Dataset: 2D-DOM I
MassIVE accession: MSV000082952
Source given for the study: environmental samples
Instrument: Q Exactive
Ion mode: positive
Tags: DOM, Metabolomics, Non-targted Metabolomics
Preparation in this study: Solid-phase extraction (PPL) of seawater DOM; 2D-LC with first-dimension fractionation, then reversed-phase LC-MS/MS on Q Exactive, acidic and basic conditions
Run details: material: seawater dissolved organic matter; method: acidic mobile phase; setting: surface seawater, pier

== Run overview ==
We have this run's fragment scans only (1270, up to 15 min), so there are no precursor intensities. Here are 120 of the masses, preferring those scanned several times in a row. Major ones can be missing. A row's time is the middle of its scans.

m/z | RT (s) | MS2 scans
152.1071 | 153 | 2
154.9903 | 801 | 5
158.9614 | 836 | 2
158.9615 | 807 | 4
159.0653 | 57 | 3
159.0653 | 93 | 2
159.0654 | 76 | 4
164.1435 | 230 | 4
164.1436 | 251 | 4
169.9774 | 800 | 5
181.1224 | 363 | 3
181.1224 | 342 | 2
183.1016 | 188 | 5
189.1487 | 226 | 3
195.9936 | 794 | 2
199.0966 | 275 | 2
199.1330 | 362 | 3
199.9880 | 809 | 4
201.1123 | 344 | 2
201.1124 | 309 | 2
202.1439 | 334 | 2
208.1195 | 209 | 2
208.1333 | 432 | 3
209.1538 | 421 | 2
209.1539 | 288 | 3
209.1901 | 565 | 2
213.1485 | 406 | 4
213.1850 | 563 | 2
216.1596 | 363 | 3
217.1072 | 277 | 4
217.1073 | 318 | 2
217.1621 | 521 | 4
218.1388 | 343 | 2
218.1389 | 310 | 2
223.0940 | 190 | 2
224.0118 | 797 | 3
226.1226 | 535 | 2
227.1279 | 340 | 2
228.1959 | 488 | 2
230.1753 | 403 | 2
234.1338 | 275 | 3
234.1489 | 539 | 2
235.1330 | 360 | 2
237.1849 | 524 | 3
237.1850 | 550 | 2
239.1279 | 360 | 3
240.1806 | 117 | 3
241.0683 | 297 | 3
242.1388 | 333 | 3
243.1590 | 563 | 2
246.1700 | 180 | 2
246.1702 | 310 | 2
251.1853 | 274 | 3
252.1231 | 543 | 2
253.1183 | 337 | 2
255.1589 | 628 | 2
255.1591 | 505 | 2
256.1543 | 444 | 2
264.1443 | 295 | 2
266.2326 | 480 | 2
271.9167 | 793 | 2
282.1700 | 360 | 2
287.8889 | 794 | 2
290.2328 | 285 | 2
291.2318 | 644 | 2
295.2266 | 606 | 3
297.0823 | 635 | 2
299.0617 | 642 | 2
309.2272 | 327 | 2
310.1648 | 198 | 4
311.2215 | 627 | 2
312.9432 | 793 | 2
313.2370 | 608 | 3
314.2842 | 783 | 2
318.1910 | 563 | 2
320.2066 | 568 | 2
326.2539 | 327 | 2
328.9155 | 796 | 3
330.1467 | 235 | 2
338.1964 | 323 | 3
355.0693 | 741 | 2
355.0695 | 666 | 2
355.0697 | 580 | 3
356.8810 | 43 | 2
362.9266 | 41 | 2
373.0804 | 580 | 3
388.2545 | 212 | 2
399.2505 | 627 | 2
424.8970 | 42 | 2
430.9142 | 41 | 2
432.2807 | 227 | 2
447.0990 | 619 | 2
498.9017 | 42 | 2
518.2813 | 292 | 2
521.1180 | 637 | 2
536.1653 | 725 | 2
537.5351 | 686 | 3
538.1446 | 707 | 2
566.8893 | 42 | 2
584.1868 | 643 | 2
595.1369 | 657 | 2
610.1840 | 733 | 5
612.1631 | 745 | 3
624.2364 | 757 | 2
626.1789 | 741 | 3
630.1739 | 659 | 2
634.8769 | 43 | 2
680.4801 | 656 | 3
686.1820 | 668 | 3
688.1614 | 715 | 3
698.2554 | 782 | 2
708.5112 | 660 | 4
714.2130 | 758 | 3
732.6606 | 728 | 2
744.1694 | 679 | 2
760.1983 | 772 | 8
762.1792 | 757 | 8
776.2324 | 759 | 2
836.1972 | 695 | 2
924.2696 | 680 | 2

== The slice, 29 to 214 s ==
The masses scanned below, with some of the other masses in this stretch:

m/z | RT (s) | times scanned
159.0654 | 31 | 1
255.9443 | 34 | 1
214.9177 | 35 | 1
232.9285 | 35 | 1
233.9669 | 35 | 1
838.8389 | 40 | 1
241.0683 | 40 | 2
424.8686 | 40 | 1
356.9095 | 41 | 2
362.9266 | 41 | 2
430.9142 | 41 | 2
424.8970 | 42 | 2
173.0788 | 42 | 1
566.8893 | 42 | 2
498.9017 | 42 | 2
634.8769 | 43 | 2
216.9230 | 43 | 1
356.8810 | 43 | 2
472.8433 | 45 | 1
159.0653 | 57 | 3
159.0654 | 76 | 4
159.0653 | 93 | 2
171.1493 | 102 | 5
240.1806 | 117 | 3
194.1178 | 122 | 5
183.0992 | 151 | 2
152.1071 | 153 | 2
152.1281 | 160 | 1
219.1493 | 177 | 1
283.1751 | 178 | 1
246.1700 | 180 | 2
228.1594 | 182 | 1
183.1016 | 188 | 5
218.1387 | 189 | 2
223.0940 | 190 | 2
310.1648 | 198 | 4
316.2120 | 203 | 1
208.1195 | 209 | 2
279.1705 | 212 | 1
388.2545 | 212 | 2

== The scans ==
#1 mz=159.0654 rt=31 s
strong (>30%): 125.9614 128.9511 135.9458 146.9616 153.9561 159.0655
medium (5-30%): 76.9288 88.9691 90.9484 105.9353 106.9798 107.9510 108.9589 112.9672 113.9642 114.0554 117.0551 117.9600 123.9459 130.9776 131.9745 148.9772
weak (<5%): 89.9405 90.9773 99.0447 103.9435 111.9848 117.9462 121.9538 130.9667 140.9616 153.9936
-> Likely inorganic or metal-containing ion. (p = 0.80)

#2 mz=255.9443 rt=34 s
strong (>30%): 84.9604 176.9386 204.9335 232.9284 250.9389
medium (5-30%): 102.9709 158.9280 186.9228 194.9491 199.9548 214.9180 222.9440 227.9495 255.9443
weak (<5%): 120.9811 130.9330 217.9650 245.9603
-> Likely inorganic or metal-containing ion. (p = 0.80)

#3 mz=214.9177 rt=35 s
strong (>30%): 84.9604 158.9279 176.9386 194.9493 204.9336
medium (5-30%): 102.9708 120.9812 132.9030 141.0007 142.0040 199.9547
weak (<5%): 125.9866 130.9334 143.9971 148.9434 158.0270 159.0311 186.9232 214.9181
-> Likely inorganic or metal-containing ion. (p = 0.80)

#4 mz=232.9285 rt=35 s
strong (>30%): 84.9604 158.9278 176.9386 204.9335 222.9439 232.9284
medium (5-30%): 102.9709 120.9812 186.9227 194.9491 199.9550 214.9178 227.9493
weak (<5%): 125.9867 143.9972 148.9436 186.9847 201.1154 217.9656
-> Likely inorganic or metal-containing ion. (p = 0.80)

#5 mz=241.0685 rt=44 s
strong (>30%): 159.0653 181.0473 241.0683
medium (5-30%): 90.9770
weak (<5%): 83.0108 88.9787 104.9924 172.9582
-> triacetin, CC(=O)OCC(COC(C)=O)OC(C)=O or a close isomer (C9H14O6, [M+Na]+). (p = 0.95).
Candidates for C9H14O6 [M+Na]+, with the chance of each:
  triacetin, CC(=O)OCC(COC(C)=O)OC(C)=O 0.45
  none of these 0.55
Peaks:
  159.0653 C7H11O4+
  181.0473 C7H10NaO4+
  241.0683 C9H14NaO6+ precursor

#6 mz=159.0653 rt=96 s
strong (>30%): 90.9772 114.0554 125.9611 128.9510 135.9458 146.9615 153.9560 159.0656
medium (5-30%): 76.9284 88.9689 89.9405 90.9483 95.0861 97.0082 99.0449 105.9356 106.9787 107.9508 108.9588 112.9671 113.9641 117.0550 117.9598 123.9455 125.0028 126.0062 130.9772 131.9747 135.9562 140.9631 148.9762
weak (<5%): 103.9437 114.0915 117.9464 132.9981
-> Likely inorganic or metal-containing ion. (p = 0.80)

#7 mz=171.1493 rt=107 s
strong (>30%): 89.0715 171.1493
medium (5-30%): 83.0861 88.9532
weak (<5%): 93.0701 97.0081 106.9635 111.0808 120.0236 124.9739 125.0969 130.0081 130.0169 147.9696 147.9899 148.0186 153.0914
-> Ion C9H19N2O+, likely [M+H]+ of C9H18N2O; structure open. (p = 0.94).
Peaks:
  83.0861 C6H11+
  89.0715 C3H9N2O+
  111.0808 C7H11O+
  125.0969 C8H13O+
  171.1493 C9H19N2O+ precursor

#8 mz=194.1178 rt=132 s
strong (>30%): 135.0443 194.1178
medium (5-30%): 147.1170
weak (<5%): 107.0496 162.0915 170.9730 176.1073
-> Composition C11H16NO2+; not identified further. (p = 1.00).
Peaks:
  107.0496 C7H7O+
  135.0443 C8H7O2+
  194.1178 C11H16NO2+ precursor

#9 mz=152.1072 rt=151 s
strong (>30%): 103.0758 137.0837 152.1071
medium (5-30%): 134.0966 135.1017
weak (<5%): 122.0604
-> Ion C9H14NO+, likely [M+H]+ of C9H13NO; structure open. (p = 0.98).
Peaks:
  134.0966 C9H12N+
  137.0837 C8H11NO+•
  152.1071 C9H14NO+ precursor

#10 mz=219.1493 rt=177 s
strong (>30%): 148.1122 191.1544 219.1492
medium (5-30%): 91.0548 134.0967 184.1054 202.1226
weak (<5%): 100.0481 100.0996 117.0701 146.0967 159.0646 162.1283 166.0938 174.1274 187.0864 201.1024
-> Ion C13H19N2O+, likely [M+H]+ of C13H18N2O; structure open. (p = 0.89).
Peaks:
  91.0548 C7H7+
  134.0967 C9H12N+
  146.0967 C10H12N+
  148.1122 C10H14N+
  162.1283 C11H16N+
  174.1274 C12H16N+
  191.1544 C12H19N2+
  202.1226 C13H16NO+
  219.1492 C13H19N2O+ precursor

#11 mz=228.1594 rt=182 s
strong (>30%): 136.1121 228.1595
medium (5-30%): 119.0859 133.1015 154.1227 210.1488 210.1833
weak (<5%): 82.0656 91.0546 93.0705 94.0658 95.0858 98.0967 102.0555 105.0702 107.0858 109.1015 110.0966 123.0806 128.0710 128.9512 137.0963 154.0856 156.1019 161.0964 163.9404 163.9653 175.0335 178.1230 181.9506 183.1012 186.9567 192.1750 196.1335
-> Ion C12H22NO3+, likely [M+H]+ of C12H21NO3; structure open. (p = 0.93).
Peaks:
  91.0546 C7H7+
  93.0705 C7H9+
  94.0658 C6H8N+
  95.0858 C7H11+
  98.0967 C6H12N+
  102.0555 C4H8NO2+
  105.0702 C8H9+
  109.1015 C8H13+
  110.0966 C7H12N+
  119.0859 C9H11+
  123.0806 C8H11O+
  128.0710 C6H10NO2+
  133.1015 C10H13+
  136.1121 C9H14N+
  137.0963 C9H13O+
  154.0856 C8H12NO2+
  154.1227 C9H16NO+
  156.1019 C8H14NO2+
  161.0964 C11H13O+
  178.1230 C11H16NO+
  183.1012 C10H15O3+
  196.1335 C11H18NO2+
  210.1488 C12H20NO2+
  228.1595 C12H22NO3+ precursor

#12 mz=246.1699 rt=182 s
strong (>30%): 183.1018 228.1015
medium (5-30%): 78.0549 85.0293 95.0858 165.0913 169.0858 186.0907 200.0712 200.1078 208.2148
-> Ion formula probably C12H24NO4+.

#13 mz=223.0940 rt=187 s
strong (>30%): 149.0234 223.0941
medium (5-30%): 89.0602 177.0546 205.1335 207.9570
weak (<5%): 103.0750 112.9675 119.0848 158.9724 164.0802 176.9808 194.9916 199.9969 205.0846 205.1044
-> Composition C10H16NaO4+; not identified further. Another ion of the same compound would help confirm this.

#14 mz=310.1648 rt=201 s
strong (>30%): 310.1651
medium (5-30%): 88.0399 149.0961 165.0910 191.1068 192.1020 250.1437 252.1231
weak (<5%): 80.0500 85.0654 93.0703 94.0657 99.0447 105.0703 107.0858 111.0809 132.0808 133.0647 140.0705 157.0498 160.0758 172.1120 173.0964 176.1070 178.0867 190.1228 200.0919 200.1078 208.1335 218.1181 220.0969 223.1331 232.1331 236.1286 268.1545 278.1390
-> Composition C16H24NO5+; not identified further. (p = 1.00).
Peaks:
  80.0500 C5H6N+
  85.0654 C5H9O+
  88.0399 C3H6NO2+
  93.0703 C7H9+
  105.0703 C8H9+
  132.0808 C9H10N+
  140.0705 C7H10NO2+
  149.0961 C10H13O+
  160.0758 C10H10NO+
  165.0910 C10H13O2+
  176.1070 C11H14NO+
  178.0867 C10H12NO2+
  190.1228 C12H16NO+
  191.1068 C12H15O2+
  192.1020 C11H14NO2+
  200.0919 C9H14NO4+
  208.1335 C12H18NO2+
  218.1181 C13H16NO2+
  220.0969 C12H14NO3+
  223.1331 C13H19O3+
  232.1331 C14H18NO2+
  236.1286 C13H18NO3+
  250.1437 C14H20NO3+
  252.1231 C13H18NO4+
  268.1545 C14H22NO4+
  310.1651 C16H24NO5+ precursor

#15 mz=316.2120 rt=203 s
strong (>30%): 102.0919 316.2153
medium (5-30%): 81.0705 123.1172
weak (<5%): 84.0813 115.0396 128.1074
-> Ion C16H30NO5+, likely [M+H]+ of C16H29NO5; structure open. (p = 0.91).
Candidates for C16H29NO5 [M+H]+, with the chance of each:
  COC(=O)CCC(=O)OCCN1C(C)(C)CC(O)CC1(C)C 0.11
  CC1(C)CC(OC(=O)CCCC(=O)O)CC(C)(C)N1CCO (in silico) 0.03
  COC(=O)CCC(=O)OC1CC(C)(C)N(CCO)C(C)(C)C1 (in silico) 0.03
  none of these 0.83
Peaks:
  81.0705 C6H9+
  84.0813 C5H10N+
  102.0919 C5H12NO+
  123.1172 C9H15+
  316.2153 C16H30NO5+ precursor

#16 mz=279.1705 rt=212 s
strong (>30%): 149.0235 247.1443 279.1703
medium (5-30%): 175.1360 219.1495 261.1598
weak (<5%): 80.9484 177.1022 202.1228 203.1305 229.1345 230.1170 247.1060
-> Ion formula probably C15H23N2O3+. (p = 0.71).
Peaks:
  149.0235 C8H5O3+
  202.1228 C13H16NO+
  219.1495 C13H19N2O+
  247.1443 C14H19N2O2+
  261.1598 C15H21N2O2+
  279.1703 C15H23N2O3+ precursor

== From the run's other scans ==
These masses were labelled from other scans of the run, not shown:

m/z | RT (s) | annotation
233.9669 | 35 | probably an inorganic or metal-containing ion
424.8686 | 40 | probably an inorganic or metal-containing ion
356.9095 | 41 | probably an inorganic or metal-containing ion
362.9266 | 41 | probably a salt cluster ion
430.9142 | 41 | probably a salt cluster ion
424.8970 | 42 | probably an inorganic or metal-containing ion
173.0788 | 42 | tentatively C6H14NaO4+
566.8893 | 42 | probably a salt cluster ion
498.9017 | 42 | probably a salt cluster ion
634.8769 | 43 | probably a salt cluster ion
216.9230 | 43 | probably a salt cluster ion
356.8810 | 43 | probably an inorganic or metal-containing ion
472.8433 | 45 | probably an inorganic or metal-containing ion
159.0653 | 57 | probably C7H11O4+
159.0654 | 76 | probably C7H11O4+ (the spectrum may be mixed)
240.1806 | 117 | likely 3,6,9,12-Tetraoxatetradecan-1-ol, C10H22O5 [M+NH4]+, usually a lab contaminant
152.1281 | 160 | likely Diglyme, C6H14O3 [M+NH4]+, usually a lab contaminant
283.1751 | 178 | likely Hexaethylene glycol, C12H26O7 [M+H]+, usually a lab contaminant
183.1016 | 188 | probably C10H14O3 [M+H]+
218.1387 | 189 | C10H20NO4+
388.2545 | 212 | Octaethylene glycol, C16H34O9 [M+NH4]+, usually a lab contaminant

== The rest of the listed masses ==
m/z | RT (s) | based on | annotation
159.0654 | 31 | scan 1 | probably an inorganic or metal-containing ion
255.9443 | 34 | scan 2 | probably an inorganic or metal-containing ion
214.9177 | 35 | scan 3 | probably an inorganic or metal-containing ion
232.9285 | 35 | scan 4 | probably an inorganic or metal-containing ion
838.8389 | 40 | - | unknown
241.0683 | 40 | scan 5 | triacetin or an isomer, C9H14O6 [M+Na]+
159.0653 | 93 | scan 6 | probably an inorganic or metal-containing ion
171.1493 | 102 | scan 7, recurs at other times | probably C9H18N2O [M+H]+ (perhaps background, or a peak's tail)
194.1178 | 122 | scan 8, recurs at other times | C11H16NO2+ (perhaps background, or a peak's tail)
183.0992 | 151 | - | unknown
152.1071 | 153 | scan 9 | probably C9H13NO [M+H]+
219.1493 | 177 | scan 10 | probably C13H18N2O [M+H]+
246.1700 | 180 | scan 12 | tentatively C12H24NO4+
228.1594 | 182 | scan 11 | probably C12H21NO3 [M+H]+
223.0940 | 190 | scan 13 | probably C10H16NaO4+
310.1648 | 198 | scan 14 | C16H24NO5+
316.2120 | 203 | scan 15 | probably C16H29NO5 [M+H]+
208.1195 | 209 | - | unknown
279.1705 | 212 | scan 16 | tentatively C15H23N2O3+